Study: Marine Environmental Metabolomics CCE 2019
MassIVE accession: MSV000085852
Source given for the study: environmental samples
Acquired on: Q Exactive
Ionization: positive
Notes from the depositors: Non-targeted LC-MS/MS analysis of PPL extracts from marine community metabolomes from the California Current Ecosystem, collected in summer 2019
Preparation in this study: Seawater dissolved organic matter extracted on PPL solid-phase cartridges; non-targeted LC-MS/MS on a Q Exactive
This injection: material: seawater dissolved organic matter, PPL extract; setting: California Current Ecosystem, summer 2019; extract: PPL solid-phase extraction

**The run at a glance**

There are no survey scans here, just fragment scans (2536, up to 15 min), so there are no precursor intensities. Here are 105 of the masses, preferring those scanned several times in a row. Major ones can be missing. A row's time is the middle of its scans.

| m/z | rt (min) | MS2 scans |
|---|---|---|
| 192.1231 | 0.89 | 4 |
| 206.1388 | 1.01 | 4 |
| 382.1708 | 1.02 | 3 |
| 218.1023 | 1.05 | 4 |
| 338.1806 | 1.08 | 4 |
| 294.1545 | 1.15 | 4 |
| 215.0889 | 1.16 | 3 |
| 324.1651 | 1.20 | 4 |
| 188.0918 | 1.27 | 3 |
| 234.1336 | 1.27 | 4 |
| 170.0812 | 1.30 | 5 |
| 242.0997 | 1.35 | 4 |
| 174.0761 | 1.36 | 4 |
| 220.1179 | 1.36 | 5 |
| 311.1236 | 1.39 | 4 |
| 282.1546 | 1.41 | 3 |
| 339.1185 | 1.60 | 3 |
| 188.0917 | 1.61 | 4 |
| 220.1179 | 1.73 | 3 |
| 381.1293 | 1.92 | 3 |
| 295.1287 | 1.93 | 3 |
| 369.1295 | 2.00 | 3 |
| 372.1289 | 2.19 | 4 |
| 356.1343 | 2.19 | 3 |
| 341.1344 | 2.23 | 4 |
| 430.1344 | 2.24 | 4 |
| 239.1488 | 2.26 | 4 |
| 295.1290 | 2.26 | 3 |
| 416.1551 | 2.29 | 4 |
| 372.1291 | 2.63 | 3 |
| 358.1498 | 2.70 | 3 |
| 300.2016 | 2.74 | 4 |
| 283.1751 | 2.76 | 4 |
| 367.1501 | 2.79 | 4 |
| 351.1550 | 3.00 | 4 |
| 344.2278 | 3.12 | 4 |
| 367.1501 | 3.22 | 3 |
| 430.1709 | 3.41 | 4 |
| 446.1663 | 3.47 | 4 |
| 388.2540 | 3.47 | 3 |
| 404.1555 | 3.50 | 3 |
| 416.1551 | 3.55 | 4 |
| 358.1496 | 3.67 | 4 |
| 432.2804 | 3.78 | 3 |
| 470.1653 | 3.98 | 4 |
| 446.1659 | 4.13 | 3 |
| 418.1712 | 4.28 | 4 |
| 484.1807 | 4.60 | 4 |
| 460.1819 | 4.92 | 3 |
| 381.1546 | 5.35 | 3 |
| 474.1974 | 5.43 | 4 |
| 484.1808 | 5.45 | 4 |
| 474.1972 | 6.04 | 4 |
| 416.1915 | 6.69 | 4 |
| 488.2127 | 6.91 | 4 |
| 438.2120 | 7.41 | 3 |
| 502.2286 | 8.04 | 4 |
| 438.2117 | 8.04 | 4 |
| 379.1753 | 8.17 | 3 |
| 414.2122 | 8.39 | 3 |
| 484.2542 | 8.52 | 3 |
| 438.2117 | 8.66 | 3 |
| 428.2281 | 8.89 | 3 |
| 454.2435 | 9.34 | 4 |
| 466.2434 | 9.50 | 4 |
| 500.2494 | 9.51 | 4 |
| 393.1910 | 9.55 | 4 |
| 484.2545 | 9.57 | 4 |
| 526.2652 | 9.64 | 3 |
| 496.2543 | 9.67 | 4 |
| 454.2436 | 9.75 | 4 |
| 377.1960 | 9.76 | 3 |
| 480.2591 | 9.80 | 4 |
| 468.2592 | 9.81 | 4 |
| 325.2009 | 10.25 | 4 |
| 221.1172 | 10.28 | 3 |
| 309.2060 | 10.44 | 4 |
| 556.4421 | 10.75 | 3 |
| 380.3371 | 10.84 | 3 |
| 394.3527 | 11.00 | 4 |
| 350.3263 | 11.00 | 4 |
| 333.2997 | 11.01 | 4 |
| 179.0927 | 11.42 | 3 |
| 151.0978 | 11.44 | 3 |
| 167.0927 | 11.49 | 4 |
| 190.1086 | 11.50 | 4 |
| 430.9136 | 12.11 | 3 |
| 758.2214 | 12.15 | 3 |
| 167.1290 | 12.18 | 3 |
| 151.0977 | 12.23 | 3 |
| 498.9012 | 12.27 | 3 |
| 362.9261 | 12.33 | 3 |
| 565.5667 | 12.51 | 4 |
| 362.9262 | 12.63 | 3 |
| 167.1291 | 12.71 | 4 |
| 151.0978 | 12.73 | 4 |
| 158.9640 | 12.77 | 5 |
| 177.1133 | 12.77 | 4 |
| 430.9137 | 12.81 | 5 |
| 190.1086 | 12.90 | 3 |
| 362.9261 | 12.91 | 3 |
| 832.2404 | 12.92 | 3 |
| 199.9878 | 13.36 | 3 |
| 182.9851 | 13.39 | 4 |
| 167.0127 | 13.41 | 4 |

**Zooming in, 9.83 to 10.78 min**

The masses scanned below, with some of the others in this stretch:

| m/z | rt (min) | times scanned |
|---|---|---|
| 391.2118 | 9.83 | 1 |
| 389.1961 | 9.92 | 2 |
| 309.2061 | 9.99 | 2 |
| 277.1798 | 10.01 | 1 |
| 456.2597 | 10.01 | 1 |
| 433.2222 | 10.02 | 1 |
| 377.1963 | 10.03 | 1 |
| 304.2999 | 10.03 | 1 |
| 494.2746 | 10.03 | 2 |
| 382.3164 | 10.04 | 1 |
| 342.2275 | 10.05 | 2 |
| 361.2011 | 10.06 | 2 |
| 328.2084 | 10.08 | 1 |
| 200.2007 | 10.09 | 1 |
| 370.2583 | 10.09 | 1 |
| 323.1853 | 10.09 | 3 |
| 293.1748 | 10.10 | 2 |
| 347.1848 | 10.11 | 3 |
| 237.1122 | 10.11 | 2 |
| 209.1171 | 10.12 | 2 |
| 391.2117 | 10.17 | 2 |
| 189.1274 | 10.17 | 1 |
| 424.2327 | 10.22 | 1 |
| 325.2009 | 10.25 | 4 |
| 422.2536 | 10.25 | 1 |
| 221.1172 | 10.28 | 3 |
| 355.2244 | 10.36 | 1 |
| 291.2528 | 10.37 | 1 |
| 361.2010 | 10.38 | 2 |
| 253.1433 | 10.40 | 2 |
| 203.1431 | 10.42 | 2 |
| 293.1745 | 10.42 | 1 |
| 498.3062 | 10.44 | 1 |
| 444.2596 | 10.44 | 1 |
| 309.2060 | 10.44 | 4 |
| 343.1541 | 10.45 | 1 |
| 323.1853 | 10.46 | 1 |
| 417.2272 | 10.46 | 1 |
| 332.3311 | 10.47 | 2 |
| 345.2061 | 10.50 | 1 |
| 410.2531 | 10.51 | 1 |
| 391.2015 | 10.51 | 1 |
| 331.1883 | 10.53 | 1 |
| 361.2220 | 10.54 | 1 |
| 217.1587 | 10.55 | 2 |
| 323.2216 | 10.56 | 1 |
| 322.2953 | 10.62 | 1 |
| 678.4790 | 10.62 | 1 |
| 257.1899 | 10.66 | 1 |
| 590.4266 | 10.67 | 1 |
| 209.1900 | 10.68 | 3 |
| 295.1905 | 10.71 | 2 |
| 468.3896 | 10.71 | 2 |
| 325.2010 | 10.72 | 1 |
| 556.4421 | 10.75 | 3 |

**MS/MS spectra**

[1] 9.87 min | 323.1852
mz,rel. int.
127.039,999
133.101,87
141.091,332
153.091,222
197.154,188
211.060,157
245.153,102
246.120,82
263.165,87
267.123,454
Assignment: Likely formula C18H26O5 ([M+H]+, ion C18H27O5+). Confidence 0.86.
Annotated peaks: 127.039 C6H7O3+ (loss of C12H20O2); 133.101 C10H13+ (loss of C8H14O5); 141.091 C8H13O2+ (loss of C10H14O3); 153.091 C9H13O2+ (loss of C9H14O3); 197.154 C12H21O2+ (loss of C6H6O3); 211.060 C10H11O5+ (loss of C8H16); 263.165 C16H23O3+ (loss of C2H4O2)

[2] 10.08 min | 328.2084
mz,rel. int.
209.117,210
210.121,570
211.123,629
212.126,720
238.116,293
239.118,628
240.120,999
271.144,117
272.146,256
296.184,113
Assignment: Precursor loses CH4O to 296.184, C4H8 to 272.146.

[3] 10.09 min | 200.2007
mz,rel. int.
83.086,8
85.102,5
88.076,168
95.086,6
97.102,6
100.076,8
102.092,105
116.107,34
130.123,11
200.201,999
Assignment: [M+H]+ of C12H25NO; probably Dodecanamide, CCCCCCCCCCCC(N)=O or a near isomer. Confidence 0.82.
Annotated peaks: 83.086 C6H11+ (loss of C6H15NO); 88.076 C4H10NO+ (loss of C8H16); 100.076 C5H10NO+ (loss of C7H16); 102.092 C5H12NO+ (loss of C7H14); 116.107 C6H14NO+ (loss of C6H12); 130.123 C7H16NO+ (loss of C5H10); 200.201 precursor

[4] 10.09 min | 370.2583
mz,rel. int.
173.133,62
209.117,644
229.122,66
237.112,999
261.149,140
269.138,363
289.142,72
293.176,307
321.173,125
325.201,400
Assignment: Tentative composition C20H36NO5+.

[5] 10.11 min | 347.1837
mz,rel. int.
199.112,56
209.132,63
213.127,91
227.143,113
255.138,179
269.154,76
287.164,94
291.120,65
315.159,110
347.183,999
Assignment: Precursor loses CH4O to 315.159, C2H4O2 to 287.164.

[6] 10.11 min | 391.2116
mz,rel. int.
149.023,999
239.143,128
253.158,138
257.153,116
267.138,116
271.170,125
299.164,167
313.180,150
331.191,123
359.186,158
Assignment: Likely formula C22H30O6 ([M+H]+, ion C22H31O6+). Confidence 0.85.
Annotated peaks: 149.023 C8H5O3+; 239.143 C17H19O+ (loss of C5H12O5); 271.170 C18H23O2+ (loss of C4H8O4); 299.164 C19H23O3+ (loss of C3H8O3); 313.180 C20H25O3+ (loss of C2H6O3); 331.191 C20H27O4+ (loss of C2H4O2); 359.186 C21H27O5+ (loss of CH4O)

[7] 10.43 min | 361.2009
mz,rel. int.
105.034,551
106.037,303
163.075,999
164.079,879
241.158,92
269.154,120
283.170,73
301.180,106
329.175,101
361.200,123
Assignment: Likely formula C21H28O5 ([M+H]+, ion C21H29O5+). Confidence 0.71.
Annotated peaks: 105.034 C7H5O+; 163.075 C10H11O2+ (loss of C11H18O3); 269.154 C18H21O2+ (loss of C3H8O3); 283.170 C19H23O2+ (loss of C2H6O3); 301.180 C19H25O3+ (loss of C2H4O2); 329.175 C20H25O4+ (loss of CH4O); 361.200 precursor

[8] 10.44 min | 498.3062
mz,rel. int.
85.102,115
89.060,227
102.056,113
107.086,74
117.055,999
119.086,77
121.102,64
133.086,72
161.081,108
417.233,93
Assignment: Likely formula C26H40O8 ([M+NH4]+, ion C26H44NO8+). Confidence 0.81.
Annotated peaks: 85.102 C6H13+; 89.060 C4H9O2+; 107.086 C8H11+; 117.055 C5H9O3+; 119.086 C9H11+; 121.102 C9H13+; 133.086 C6H13O3+; 161.081 C7H13O4+

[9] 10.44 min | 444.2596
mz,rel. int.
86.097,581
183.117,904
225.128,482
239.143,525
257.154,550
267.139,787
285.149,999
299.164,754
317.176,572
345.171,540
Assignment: The ion is C22H38NO8+. Confidence 0.99.
Annotated peaks: 183.117 C14H15+; 225.128 C16H17O+; 239.143 C17H19O+; 299.164 C19H23O3+; 317.176 C19H25O4+; 345.171 C20H25O5+

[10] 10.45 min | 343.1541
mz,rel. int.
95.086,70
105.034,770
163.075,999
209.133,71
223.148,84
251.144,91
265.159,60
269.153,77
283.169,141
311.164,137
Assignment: [M+H]+ of C20H22O5; probably Di(propylene glycol) dibenzoate, CC(COCC(C)OC(=O)c1ccccc1)OC(=O)c1ccccc1 or a near isomer. Confidence 0.81.
Annotated peaks: 95.086 C7H11+; 105.034 C7H5O+; 163.075 C10H11O2+ (loss of C10H12O3); 209.133 C16H17+ (loss of C4H6O5); 251.144 C18H19O+ (loss of C2H4O4); 265.159 C19H21O+ (loss of CH2O4)
Structure candidates for C20H22O5 [M+H]+, most likely first: 0.25 Di(propylene glycol) dibenzoate, CC(COCC(C)OC(=O)c1ccccc1)OC(=O)c1ccccc1; 0.20 3-(3-benzoyloxypropoxy)propyl benzoate, O=C(OCCCOCCCOC(=O)c1ccccc1)c1ccccc1; 0.10 2-(2-benzoyloxypropoxy)propyl benzoate, CC(COC(=O)c1ccccc1)OCC(C)OC(=O)c1ccccc1; 0.04 2-(1-benzoyloxypropan-2-yloxy)propyl benzoate, CC(COC(=O)c1ccccc1)OC(C)COC(=O)c1ccccc1; 0.41 other

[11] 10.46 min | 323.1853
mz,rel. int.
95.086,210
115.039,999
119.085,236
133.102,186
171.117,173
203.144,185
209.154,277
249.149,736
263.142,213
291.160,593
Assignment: Likely formula C18H26O5 ([M+H]+, ion C18H27O5+). Confidence 0.81.
Annotated peaks: 95.086 C7H11+; 115.039 C5H7O3+; 119.085 C9H11+; 133.102 C10H13+ (loss of C8H14O5); 171.117 C13H15+ (loss of C5H12O5); 203.144 C14H19O+ (loss of C4H8O4); 209.154 C13H21O2+ (loss of C5H6O3); 249.149 C15H21O3+ (loss of C3H6O2); 291.160 C17H23O4+ (loss of CH4O)

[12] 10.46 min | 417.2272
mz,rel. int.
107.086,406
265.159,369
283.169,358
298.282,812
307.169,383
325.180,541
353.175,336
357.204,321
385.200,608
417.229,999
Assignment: The ion is C24H33O6+. Confidence 0.99.
Annotated peaks: 107.086 C8H11+; 265.159 C19H21O+ (loss of C5H12O5); 283.169 C19H23O2+ (loss of C5H10O4); 307.169 C21H23O2+; 325.180 C21H25O3+ (loss of C3H8O3); 353.175 C22H25O4+; 417.229 precursor

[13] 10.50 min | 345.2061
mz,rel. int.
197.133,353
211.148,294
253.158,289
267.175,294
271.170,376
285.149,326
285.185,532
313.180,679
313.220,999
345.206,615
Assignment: The ion is C21H29O4+. Confidence 1.00.
Annotated peaks: 197.133 C15H17+ (loss of C6H12O4); 211.148 C16H19+ (loss of C5H10O4); 267.175 C19H23O+ (loss of C2H6O3); 271.170 C18H23O2+ (loss of C3H6O2); 285.149 C18H21O3+ (loss of C3H8O); 285.185 C19H25O2+ (loss of C2H4O2); 313.180 C20H25O3+ (loss of CH4O); 345.206 precursor

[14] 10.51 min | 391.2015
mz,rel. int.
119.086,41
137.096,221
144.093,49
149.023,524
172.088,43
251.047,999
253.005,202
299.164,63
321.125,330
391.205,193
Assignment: Likely formula C22H31O4P ([M+H]+, ion C22H32O4P+). Confidence 0.93.
Annotated peaks: 119.086 C9H11+; 137.096 C9H13O+; 251.047 C12H12O4P+ (loss of C10H20); 321.125 C17H22O4P+ (loss of C5H10); 391.205 precursor
Structure candidates for C22H31O4P [M+H]+, most likely first: 0.11 bis[4-(2-methylbutan-2-yl)phenyl] hydrogen phosphate, CCC(C)(C)c1ccc(OP(=O)(O)Oc2ccc(C(C)(C)CC)cc2)cc1; 0.89 other

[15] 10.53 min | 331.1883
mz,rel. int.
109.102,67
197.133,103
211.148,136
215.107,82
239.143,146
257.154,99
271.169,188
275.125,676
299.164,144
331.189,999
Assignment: Tentative composition C18H28NaO4+. A better scan would help confirm this.

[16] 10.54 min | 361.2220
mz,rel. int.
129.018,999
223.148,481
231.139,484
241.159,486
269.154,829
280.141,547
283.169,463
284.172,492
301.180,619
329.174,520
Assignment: Tentatively Tributyl citrate, CCCCOC(=O)CC(O)(CC(=O)OCCCC)C(=O)OCCCC (C18H32O7, [M+H]+). A better scan would help confirm this. Confidence 0.57.
Annotated peaks: 129.018 C5H5O4+; 231.139 C15H19O2+; 241.159 C17H21O+
Structure candidates for C18H32O7 [M+H]+, most likely first: 0.57 Tributyl citrate, CCCCOC(=O)CC(O)(CC(=O)OCCCC)C(=O)OCCCC; 0.13 tris(2-methylpropyl) 2-hydroxypropane-1,2,3-tricarboxylate, CC(C)COC(=O)CC(O)(CC(=O)OCC(C)C)C(=O)OCC(C)C; 0.04 CCCCCCOC(=O)CC(O)(CC(=O)OCCCCCC)C(=O)O; 0.03 2-(2-dodecoxy-2-oxoethyl)-2-hydroxybutanedioic acid, CCCCCCCCCCCCOC(=O)CC(O)(CC(=O)O)C(=O)O; 0.03 5-hexoxy-3-hexoxycarbonyl-3-hydroxy-5-oxopentanoic acid, CCCCCCOC(=O)CC(O)(CC(=O)O)C(=O)OCCCCCC; 0.20 other

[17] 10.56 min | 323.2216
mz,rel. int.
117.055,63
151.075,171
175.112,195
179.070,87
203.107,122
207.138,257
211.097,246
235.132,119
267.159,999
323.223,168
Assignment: Likely formula C19H30O4 ([M+H]+, ion C19H31O4+). Confidence 0.89.
Annotated peaks: 117.055 C5H9O3+; 151.075 C9H11O2+ (loss of C10H20O2); 175.112 C12H15O+ (loss of C7H16O3); 179.070 C10H11O3+ (loss of C9H20O); 207.138 C13H19O2+ (loss of C6H12O2); 211.097 C11H15O4+ (loss of C8H16); 267.159 C15H23O4+ (loss of C4H8); 323.223 precursor

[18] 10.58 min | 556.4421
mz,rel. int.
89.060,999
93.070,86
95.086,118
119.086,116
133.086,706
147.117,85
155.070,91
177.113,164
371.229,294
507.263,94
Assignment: Likely formula C28H58O9 ([M+NH4]+, ion C28H62NO9+). A better scan would help confirm this. Confidence 0.84.
Annotated peaks: 89.060 C4H9O2+; 93.070 C7H9+; 95.086 C7H11+; 119.086 C9H11+; 133.086 C6H13O3+; 147.117 C11H15+; 155.070 C8H11O3+; 177.113 C8H17O4+; 371.229 C16H35O9+ (loss of C12H27N)
Structure candidates for C28H58O9 [M+NH4]+, most likely first: 0.40 Octaethylene glycol monododecyl ether, CCCCCCCCCCCCOCCOCCOCCOCCOCCOCCOCCOCCO; 0.60 other

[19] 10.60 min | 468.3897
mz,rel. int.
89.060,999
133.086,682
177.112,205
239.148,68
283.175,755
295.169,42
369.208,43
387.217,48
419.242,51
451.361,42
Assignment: Likely formula C24H50O7 ([M+NH4]+, ion C24H54NO7+). Confidence 0.81.
Annotated peaks: 283.175 C12H27O7+ (loss of C12H27N)
Structure candidates for C24H50O7 [M+NH4]+, most likely first: 0.38 Hexaethylene glycol monododecyl ether, CCCCCCCCCCCCOCCOCCOCCOCCOCCOCCO; 0.05 CCCCCCCCCCC(C)OCCOCCOCCOCCOCCOCCO (in silico); 0.57 other

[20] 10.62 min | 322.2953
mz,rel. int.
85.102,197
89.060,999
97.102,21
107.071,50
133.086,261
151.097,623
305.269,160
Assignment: [M+NH4]+ of C17H36O4; a weak lead is 2-[2-(2-undecoxyethoxy)ethoxy]ethanol, CCCCCCCCCCCOCCOCCOCCO or something close to it. Confidence 0.69.
Annotated peaks: 85.102 C6H13+; 107.071 C4H11O3+; 151.097 C6H15O4+ (loss of C11H25N); 305.269 C17H37O4+ (loss of NH3)

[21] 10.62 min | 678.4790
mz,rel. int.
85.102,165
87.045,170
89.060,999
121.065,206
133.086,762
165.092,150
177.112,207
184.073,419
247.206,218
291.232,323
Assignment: By mass alone: 165.092 C10H13O2+, 133.086 C6H13O3+, 121.065 C8H9O+, 89.060 C4H9O2+, 87.045 C4H7O2+, 85.102 C6H13+. Often a marker: 133.086 (polyethylene glycol unit), 89.060 (polyethylene glycol unit); isomers are possible.

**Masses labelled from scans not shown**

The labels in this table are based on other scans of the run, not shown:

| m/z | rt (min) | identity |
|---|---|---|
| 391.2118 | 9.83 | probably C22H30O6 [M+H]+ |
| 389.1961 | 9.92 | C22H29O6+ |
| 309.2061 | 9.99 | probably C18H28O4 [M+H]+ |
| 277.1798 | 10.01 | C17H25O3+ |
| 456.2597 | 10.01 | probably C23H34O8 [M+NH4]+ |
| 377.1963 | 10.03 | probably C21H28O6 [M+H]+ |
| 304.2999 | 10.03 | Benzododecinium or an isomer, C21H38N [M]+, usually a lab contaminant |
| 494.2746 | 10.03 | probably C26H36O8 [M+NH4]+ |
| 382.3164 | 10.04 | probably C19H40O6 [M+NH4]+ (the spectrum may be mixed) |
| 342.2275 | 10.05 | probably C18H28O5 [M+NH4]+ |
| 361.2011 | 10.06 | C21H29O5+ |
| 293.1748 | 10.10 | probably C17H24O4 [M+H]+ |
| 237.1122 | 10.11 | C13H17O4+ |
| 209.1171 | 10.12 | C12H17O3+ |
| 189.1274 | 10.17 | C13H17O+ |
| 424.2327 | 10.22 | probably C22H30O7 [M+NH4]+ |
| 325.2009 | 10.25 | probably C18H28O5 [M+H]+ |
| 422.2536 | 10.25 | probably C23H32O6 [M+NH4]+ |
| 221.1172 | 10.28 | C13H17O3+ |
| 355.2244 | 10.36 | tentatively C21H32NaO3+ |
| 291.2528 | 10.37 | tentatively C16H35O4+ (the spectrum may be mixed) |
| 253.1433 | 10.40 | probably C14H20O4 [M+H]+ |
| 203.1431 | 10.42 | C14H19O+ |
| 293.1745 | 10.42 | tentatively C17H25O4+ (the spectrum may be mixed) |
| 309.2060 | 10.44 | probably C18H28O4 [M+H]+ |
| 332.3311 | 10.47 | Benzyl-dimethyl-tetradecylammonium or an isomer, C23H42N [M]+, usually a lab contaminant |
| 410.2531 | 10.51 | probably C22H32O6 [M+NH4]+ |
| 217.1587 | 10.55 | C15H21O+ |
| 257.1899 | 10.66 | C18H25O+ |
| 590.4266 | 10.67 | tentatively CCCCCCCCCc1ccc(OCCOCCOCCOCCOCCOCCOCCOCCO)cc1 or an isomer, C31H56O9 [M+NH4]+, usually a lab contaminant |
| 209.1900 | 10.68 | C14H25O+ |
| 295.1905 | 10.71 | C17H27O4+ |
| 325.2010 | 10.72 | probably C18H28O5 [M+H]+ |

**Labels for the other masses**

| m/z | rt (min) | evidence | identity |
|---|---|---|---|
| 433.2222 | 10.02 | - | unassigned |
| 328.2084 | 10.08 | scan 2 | unassigned |
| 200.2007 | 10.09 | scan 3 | likely Dodecanamide or an isomer, C12H25NO [M+H]+, usually a lab contaminant |
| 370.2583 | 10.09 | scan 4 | tentatively C20H36NO5+ |
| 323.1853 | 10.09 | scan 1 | probably C18H26O5 [M+H]+ |
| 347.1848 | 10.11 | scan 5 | unassigned |
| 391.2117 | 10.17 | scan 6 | probably C22H30O6 [M+H]+ |
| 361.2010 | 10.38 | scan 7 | probably C21H28O5 [M+H]+ |
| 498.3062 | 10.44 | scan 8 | probably C26H40O8 [M+NH4]+ |
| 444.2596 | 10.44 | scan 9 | C22H38NO8+ |
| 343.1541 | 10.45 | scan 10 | likely Di(propylene glycol) dibenzoate or an isomer, C20H22O5 [M+H]+, usually a lab contaminant |
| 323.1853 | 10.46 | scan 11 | probably C18H26O5 [M+H]+ |
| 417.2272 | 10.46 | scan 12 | C24H33O6+ |
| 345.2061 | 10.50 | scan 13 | C21H29O4+ |
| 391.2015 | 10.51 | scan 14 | probably C22H31O4P [M+H]+ |
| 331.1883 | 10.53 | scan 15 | tentatively C18H28NaO4+ |
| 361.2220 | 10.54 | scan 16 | tentatively Tributyl citrate, C18H32O7 [M+H]+, usually a lab contaminant |
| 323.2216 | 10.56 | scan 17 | probably C19H30O4 [M+H]+ |
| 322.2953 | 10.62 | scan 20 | tentatively 2-[2-(2-undecoxyethoxy)ethoxy]ethanol or an isomer, C17H36O4 [M+NH4]+, usually a lab contaminant |
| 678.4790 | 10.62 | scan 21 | unassigned |
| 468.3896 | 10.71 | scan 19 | probably C24H50O7 [M+NH4]+, in a PEG-type series, so probably a contaminant |
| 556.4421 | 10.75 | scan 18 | probably C28H58O9 [M+NH4]+, in a PEG-type series, so probably a contaminant |